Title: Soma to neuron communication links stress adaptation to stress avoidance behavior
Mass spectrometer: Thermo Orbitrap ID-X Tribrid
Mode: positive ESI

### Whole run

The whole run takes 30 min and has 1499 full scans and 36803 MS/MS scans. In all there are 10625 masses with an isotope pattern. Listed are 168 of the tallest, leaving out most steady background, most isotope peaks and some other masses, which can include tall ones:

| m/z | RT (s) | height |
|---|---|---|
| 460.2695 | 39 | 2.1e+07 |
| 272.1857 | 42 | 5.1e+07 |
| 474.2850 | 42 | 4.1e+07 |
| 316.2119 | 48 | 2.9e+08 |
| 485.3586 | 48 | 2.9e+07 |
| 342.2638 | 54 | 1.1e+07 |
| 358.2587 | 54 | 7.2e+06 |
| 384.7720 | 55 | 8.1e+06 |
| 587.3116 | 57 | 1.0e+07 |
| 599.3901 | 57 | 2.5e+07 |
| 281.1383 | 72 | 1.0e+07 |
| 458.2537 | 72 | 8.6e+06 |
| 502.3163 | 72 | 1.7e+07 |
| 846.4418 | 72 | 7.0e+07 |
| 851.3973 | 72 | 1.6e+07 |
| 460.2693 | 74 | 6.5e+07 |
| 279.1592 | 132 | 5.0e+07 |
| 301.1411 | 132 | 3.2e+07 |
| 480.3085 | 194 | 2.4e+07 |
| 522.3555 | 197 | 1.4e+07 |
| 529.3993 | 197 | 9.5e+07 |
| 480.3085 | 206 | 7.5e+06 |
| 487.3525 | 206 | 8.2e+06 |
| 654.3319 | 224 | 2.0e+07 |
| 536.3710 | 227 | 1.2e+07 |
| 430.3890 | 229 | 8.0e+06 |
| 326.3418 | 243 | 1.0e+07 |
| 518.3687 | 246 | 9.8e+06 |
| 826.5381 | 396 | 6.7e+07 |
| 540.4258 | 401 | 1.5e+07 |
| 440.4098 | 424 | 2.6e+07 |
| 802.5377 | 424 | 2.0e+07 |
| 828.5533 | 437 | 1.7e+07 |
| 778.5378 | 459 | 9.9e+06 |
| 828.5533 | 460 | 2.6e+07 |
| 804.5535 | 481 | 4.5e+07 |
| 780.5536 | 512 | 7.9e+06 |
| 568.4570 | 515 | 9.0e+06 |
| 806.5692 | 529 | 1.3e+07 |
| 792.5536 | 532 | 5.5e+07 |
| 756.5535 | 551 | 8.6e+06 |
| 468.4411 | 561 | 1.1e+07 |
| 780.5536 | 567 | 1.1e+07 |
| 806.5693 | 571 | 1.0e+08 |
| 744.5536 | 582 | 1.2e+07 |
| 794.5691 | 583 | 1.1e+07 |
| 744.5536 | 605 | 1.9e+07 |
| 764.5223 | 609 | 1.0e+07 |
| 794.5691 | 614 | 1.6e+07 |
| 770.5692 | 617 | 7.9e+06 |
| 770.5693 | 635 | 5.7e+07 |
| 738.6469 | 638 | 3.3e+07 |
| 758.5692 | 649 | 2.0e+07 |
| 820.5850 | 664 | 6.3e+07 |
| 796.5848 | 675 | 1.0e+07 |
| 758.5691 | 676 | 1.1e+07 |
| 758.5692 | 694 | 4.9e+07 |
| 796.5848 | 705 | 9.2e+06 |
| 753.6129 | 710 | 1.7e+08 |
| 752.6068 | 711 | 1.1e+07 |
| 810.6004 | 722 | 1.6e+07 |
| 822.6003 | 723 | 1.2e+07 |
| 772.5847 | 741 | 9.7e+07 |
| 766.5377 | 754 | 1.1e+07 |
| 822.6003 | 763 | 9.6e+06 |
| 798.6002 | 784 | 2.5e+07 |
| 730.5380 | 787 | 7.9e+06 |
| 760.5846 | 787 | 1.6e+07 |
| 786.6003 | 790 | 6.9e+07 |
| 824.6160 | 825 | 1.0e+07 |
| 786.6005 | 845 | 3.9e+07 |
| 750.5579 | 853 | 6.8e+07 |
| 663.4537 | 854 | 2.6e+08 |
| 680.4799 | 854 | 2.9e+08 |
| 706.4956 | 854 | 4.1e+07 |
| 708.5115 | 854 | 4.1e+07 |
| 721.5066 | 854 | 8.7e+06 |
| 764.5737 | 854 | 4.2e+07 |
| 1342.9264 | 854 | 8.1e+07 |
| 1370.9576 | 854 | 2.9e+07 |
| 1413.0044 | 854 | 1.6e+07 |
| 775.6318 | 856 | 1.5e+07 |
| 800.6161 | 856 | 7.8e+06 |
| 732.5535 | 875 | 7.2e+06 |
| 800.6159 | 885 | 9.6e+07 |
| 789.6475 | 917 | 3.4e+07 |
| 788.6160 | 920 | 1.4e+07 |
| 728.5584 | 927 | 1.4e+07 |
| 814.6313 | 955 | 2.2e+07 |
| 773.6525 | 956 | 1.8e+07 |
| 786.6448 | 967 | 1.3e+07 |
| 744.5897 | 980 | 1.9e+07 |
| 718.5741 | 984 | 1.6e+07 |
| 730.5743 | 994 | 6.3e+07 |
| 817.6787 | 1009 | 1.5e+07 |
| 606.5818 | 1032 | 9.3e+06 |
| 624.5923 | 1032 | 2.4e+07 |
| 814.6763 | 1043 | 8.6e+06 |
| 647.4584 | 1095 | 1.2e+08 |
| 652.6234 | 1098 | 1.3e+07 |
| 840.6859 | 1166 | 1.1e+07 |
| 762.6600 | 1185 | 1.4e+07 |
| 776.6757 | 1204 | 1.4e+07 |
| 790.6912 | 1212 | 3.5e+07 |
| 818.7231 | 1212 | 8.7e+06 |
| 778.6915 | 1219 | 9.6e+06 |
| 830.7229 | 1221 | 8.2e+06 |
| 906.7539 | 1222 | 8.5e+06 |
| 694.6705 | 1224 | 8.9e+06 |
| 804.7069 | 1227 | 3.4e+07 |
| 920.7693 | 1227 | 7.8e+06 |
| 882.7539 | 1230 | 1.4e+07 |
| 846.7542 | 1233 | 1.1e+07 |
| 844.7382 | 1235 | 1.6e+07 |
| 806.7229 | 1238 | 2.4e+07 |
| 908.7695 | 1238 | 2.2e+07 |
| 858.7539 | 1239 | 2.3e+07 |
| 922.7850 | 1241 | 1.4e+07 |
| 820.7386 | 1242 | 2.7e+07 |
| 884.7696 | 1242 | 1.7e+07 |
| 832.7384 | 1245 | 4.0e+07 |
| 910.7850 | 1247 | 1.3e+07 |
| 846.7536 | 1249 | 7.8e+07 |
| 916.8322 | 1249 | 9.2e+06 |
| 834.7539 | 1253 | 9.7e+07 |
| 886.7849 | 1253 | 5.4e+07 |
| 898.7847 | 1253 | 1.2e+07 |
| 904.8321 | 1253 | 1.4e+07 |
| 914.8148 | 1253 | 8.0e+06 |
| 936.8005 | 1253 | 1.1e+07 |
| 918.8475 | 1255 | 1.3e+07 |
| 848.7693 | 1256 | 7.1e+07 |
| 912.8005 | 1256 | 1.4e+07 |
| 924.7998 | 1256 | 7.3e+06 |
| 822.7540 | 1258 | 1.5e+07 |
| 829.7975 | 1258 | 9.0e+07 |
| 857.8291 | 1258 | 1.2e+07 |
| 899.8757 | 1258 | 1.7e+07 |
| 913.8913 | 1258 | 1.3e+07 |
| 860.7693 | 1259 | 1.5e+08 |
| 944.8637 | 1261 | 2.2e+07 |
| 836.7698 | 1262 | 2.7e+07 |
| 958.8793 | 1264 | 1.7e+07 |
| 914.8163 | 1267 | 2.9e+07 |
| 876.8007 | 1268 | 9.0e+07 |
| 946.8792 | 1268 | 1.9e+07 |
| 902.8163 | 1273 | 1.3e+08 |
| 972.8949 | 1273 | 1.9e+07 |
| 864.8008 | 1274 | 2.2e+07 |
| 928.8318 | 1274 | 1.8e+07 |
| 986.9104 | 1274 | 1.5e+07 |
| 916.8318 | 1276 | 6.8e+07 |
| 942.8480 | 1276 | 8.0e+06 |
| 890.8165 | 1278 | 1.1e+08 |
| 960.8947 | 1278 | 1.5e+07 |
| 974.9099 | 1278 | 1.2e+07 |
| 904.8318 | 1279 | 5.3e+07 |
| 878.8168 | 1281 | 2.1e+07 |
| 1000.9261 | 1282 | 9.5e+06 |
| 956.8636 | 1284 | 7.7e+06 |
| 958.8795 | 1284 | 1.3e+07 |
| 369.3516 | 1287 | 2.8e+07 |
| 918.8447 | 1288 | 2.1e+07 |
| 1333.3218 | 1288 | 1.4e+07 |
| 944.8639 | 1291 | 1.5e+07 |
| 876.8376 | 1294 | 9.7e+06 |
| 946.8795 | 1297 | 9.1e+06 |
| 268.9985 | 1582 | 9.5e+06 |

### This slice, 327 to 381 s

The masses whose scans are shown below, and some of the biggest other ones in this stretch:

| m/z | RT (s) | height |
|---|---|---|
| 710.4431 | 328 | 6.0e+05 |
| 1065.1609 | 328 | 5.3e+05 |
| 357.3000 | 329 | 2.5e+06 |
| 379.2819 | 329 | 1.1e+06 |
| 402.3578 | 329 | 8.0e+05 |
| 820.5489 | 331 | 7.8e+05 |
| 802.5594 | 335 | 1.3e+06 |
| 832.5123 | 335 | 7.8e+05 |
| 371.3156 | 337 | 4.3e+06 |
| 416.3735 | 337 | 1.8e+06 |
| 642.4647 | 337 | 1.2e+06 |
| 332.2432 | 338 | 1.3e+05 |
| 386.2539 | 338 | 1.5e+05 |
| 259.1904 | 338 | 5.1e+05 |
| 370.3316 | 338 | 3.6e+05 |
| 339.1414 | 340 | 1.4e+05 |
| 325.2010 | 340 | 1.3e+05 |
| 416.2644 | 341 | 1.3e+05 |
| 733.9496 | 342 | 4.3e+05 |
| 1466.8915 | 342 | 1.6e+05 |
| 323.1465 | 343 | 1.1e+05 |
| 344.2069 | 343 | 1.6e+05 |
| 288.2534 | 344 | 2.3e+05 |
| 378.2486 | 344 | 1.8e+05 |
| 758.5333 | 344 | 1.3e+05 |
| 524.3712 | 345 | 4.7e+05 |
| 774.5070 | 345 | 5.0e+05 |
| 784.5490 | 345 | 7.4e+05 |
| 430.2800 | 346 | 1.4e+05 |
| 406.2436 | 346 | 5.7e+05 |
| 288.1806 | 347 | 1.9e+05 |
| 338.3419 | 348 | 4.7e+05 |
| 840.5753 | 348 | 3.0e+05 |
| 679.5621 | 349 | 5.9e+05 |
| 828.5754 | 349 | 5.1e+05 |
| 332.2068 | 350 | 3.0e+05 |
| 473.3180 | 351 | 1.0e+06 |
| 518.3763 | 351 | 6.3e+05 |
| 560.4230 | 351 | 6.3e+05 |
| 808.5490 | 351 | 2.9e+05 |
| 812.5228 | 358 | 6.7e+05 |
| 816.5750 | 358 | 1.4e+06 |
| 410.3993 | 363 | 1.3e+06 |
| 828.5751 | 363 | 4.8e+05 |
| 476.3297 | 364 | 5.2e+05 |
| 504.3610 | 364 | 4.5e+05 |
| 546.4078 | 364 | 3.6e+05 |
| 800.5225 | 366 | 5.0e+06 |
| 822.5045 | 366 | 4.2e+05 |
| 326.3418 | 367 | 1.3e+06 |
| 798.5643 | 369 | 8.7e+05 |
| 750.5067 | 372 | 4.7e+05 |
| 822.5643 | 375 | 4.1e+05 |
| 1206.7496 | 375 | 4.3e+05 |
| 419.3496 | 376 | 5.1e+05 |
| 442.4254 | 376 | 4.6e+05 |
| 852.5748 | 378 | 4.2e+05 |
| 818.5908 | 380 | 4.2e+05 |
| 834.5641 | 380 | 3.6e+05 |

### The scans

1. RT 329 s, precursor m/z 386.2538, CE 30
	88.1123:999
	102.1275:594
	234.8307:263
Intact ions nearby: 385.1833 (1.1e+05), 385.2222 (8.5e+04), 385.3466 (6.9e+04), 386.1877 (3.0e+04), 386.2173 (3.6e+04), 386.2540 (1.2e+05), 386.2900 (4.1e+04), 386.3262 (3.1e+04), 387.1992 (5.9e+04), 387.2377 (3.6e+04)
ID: Ion formula probably C20H36NO6+. A better scan would help confirm this. The spectrum may be mixed.
Assigned peaks:
m/z 88.1123 C5H14N+
m/z 102.1275 C6H16N+

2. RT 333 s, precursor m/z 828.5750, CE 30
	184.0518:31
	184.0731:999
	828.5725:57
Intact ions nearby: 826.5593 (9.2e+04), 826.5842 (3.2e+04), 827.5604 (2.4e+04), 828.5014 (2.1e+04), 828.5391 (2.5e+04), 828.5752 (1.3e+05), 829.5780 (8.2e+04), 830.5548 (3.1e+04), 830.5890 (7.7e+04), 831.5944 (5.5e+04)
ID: Ion formula probably C45H83NO10P+. This ion alone may not settle the call.
Assigned peaks:
m/z 184.0731 C5H15NO4P+
m/z 828.5725 precursor

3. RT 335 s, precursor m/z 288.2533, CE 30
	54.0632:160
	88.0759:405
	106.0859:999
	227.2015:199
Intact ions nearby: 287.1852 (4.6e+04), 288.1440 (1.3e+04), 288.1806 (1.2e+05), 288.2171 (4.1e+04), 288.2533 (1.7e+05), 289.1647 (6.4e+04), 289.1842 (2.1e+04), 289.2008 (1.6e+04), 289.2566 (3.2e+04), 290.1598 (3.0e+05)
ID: [M+H]+ of C16H33NO3: Lauryl diethanolamide, CCCCCCCCCCCC(=O)N(CCO)CCO, or an isomer much like it. Likely class: Fatty Acyls.
Assigned peaks:
m/z 88.0759 C4H10NO+
m/z 106.0859 C4H12NO2+
Chance of each structure for C16H33NO3 [M+H]+:
0.16 Lauryl diethanolamide, CCCCCCCCCCCC(=O)N(CCO)CCO
0.84 not listed

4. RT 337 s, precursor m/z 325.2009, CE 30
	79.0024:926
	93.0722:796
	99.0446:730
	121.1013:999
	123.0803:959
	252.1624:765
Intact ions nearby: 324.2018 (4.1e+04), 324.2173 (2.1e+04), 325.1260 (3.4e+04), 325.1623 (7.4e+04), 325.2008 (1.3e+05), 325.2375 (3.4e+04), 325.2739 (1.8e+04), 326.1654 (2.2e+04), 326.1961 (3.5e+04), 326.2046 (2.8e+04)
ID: Ion formula probably C18H29O5+. The spectrum may be mixed.
Assigned peaks:
m/z 99.0446 C5H7O2+
m/z 121.1013 C9H13+
m/z 123.0803 C8H11O+

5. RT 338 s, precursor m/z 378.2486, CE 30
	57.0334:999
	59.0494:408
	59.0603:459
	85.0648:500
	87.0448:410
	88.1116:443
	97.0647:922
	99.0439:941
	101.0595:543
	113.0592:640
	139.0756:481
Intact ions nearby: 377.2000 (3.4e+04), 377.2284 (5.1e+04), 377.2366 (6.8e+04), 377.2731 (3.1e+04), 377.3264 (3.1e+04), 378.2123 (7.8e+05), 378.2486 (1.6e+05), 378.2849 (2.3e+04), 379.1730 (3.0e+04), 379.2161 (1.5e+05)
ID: Composition C18H36NO7+; not identified further.
Assigned peaks:
m/z 57.0334 C3H5O+
m/z 59.0494 C3H7O+
m/z 85.0648 C5H9O+
m/z 87.0448 C4H7O2+
m/z 97.0647 C6H9O+
m/z 99.0439 C5H7O2+
m/z 101.0595 C5H9O2+
m/z 113.0592 C6H9O2+
m/z 139.0756 C8H11O2+

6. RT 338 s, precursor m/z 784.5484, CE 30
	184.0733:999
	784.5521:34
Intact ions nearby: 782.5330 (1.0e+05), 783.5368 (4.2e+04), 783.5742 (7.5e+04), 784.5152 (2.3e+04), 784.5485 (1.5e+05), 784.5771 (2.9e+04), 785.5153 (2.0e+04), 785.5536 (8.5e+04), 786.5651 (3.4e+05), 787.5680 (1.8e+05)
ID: Ion formula probably C43H79NO9P+.
Assigned peaks:
m/z 184.0733 C5H15NO4P+
m/z 784.5521 precursor

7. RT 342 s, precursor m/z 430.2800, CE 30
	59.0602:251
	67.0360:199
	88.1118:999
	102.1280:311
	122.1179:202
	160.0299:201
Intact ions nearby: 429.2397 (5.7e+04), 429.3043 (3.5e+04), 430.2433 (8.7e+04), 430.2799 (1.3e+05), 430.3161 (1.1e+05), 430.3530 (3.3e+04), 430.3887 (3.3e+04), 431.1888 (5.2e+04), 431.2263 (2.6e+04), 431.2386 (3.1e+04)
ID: Low-mass fragments fit 102.1280 C6H16N+, 88.1118 C5H14N+, 59.0602 C2H7N2+. The spectrum may be mixed.

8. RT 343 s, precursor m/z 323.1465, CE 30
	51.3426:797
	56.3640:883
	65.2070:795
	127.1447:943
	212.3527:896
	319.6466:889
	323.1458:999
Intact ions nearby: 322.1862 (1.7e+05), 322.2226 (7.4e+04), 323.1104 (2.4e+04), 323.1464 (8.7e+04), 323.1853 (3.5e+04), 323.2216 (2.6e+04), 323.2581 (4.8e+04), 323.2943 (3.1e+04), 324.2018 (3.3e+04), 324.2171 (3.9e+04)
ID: Ion formula probably C15H24NaO6+. This ion alone may not settle the call. Much of the strong signal is not assigned to this ion. The spectrum may be mixed.

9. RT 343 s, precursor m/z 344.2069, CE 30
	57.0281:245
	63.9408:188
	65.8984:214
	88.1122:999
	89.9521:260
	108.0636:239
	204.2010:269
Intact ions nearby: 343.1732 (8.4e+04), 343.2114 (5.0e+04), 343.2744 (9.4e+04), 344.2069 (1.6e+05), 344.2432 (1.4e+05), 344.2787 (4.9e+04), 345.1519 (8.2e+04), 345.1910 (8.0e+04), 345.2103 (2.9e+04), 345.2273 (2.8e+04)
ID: Ion formula probably C17H30NO6+. A better scan would help confirm this. Much of the strong signal is not assigned to this ion. The spectrum may be mixed.

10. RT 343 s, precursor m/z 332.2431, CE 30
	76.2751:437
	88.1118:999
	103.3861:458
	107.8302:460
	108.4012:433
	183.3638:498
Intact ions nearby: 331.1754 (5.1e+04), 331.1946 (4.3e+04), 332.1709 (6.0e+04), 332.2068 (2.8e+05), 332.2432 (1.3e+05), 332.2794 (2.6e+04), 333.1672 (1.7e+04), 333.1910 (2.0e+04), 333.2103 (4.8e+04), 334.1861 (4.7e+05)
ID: Ion formula probably C17H34NO5+. A better scan would help confirm this. Much of the strong signal is not assigned to this ion. The spectrum may be mixed.

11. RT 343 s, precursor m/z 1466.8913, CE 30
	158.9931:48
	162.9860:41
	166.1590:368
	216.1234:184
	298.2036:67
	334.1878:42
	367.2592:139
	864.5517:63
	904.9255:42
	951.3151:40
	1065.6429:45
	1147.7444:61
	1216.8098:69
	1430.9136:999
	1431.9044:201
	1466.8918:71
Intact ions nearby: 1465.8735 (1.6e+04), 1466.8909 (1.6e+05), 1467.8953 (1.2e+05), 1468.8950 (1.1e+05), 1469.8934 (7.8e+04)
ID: Mass differences fit HCl to 1430.9136. Low-mass fragments fit 166.1590 C11H20N+.

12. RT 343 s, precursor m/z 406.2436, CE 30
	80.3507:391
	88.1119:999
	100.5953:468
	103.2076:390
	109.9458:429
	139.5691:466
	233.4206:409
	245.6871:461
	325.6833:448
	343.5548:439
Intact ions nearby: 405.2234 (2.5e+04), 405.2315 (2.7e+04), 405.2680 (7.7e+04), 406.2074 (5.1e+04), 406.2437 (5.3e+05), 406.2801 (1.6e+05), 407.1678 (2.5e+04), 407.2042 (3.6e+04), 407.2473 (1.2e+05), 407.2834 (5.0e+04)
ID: Ion formula probably C19H36NO8+. A better scan would help confirm this. Much of the strong signal is not assigned to this ion.

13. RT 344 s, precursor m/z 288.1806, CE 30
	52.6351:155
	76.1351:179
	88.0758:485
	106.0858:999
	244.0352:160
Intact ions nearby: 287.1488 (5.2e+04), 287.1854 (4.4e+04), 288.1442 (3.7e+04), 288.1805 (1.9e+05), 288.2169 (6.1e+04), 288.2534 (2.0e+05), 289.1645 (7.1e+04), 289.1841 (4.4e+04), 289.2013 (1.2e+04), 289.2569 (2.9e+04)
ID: Composition C14H26NO5+; not identified further. The spectrum may be mixed.
Assigned peaks:
m/z 88.0758 C4H10NO+
m/z 106.0858 C4H12NO2+

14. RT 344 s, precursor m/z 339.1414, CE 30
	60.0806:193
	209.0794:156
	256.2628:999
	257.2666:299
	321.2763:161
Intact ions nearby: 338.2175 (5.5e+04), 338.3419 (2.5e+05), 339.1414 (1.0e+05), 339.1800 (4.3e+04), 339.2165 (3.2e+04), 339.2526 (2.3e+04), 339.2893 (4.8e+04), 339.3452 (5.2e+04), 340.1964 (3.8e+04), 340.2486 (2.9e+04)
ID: Composition C15H24NaO7+; not identified further. This ion alone may not settle the call. The spectrum may be mixed.

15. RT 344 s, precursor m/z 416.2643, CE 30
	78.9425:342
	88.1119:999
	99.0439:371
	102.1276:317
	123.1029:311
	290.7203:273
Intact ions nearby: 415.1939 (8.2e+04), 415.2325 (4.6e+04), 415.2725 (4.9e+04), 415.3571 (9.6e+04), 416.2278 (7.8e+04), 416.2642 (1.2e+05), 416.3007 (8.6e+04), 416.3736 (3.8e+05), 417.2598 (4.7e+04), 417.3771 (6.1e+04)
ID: Ion formula probably C21H38NO7+. This ion alone may not settle the call. The spectrum may be mixed.
Assigned peaks:
m/z 88.1119 C5H14N+
m/z 99.0439 C5H7O2+
m/z 102.1276 C6H16N+

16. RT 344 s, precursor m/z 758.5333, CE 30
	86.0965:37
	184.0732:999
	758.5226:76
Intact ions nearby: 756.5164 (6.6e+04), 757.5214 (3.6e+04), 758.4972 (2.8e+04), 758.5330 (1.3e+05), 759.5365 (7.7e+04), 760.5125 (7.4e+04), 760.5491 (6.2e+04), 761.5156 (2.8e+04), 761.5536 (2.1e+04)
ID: Ion formula probably C41H77NO9P+.
Assigned peaks:
m/z 184.0732 C5H15NO4P+

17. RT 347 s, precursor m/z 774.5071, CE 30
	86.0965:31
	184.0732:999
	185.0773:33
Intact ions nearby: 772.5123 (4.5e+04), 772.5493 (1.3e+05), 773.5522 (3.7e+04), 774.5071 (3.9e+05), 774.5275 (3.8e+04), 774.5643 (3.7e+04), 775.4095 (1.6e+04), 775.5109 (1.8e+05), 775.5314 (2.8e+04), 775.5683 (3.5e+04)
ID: Lipid: PC 36:8 (C44H72NO8P, [M+H]+). Sum composition; the individual chains are not resolved.
Assigned peaks:
m/z 184.0732 C5H15NO4P+

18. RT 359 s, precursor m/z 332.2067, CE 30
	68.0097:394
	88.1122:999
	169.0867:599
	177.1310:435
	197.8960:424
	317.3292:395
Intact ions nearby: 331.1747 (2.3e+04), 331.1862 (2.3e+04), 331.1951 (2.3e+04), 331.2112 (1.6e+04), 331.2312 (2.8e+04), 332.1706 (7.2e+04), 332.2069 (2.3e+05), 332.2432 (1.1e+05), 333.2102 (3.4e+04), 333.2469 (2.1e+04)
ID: Ion formula probably C16H30NO6+. A better scan would help confirm this.

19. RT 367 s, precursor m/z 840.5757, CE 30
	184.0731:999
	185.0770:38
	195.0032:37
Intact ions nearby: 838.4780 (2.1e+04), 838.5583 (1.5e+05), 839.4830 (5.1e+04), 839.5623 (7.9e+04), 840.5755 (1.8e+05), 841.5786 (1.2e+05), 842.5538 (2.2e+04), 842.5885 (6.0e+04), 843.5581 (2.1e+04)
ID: Ion formula probably C46H83NO10P+.
Assigned peaks:
m/z 184.0731 C5H15NO4P+

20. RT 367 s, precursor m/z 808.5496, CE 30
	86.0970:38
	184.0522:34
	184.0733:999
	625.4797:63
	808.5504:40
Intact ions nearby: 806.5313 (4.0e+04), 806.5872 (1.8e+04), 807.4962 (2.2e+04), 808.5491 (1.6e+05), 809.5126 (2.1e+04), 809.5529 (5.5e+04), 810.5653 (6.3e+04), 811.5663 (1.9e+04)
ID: Ion formula probably C45H79NO9P+.
Assigned peaks:
m/z 184.0733 C5H15NO4P+
m/z 625.4797 C33H70O8P+
m/z 808.5504 precursor

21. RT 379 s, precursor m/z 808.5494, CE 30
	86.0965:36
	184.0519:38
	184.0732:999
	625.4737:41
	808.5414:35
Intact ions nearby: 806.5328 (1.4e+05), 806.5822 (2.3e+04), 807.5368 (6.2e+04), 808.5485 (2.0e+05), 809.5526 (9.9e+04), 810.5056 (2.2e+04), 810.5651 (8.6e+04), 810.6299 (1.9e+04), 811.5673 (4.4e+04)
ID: Ion formula probably C45H79NO9P+.
Assigned peaks:
m/z 184.0732 C5H15NO4P+
m/z 625.4737 C40H66O3P+
m/z 808.5414 precursor

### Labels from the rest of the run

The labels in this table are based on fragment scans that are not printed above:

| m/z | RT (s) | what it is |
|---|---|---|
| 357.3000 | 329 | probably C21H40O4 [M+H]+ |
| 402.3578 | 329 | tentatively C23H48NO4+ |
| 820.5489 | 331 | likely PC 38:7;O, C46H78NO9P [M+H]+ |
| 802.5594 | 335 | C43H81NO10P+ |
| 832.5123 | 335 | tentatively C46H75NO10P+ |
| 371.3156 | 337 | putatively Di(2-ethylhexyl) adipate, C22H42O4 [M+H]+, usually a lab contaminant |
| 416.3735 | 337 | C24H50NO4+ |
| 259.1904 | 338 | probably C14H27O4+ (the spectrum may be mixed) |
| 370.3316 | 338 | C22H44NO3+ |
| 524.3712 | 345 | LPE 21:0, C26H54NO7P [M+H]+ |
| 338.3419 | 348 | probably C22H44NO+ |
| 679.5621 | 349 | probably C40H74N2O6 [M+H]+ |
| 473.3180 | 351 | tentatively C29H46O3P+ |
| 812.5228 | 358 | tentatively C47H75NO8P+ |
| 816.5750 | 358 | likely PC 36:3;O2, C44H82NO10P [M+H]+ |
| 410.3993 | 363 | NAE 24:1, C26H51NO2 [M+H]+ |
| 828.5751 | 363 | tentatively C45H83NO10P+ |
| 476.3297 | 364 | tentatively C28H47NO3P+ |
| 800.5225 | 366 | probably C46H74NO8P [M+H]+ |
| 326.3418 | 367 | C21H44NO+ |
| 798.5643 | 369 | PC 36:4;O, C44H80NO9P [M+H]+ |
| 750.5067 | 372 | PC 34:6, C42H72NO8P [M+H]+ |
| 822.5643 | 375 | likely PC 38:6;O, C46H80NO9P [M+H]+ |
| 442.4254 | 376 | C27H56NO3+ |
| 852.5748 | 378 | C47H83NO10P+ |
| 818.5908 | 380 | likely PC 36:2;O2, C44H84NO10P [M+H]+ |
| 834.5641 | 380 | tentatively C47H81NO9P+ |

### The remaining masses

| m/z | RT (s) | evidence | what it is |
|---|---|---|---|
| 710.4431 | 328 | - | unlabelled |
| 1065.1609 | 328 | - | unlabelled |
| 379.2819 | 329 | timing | probably [M+Na]+ of the molecule that gives 357.3000 (C21H40O4) |
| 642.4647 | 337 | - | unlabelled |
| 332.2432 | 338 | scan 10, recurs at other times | tentatively C17H34NO5+ (the spectrum may be mixed) (perhaps background, or a peak's tail) |
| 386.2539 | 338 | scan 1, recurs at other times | tentatively C20H36NO6+ (the spectrum may be mixed) (perhaps background, or a peak's tail) |
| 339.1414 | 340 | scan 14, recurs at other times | probably C15H24NaO7+ (the spectrum may be mixed) (perhaps background, or a peak's tail) |
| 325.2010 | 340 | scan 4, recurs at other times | tentatively C18H29O5+ (the spectrum may be mixed) (perhaps background, or a peak's tail) |
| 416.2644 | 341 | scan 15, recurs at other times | tentatively C21H38NO7+ (the spectrum may be mixed) (perhaps background, or a peak's tail) |
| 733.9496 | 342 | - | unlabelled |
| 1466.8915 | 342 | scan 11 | unlabelled |
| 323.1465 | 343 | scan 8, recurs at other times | tentatively C15H24NaO6+ (the spectrum may be mixed) (perhaps background, or a peak's tail) |
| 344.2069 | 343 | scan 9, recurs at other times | tentatively C17H30NO6+ (the spectrum may be mixed) (perhaps background, or a peak's tail) |
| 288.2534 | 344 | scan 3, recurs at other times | Lauryl diethanolamide or an isomer, C16H33NO3 [M+H]+, usually a lab contaminant (perhaps background, or a peak's tail) |
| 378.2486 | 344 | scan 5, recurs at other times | C18H36NO7+ (perhaps background, or a peak's tail) |
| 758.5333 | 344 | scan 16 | tentatively C41H77NO9P+ |
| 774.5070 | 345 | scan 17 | PC 36:8, C44H72NO8P [M+H]+ |
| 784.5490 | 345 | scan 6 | tentatively C43H79NO9P+ |
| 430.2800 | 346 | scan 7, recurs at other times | unlabelled (perhaps background, or a peak's tail) |
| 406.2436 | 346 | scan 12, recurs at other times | tentatively C19H36NO8+ (the spectrum may be mixed) (perhaps background, or a peak's tail) |
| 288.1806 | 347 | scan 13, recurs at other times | C14H26NO5+ (the spectrum may be mixed) (perhaps background, or a peak's tail) |
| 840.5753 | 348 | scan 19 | tentatively C46H83NO10P+ |
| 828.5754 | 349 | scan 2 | tentatively C45H83NO10P+ |
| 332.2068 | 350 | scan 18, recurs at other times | tentatively C16H30NO6+ (perhaps background, or a peak's tail) |
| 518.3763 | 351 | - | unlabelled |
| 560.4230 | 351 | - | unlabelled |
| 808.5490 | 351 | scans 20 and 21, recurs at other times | tentatively C45H79NO9P+ (perhaps background, or a peak's tail) |
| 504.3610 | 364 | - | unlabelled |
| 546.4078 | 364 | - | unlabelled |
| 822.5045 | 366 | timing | probably [M+Na]+ of the molecule that gives 800.5225 (C46H74NO8P) |
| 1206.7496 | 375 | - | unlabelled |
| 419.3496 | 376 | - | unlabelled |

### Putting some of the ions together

- At 329 s, 2 masses probably come from one molecule, C21H40O4: 357.3000 [M+H]+ and 379.2819 [M+Na]+.
- At 366 s, 2 masses probably come from one molecule, C46H74NO8P: 800.5225 [M+H]+ and 822.5045 [M+Na]+.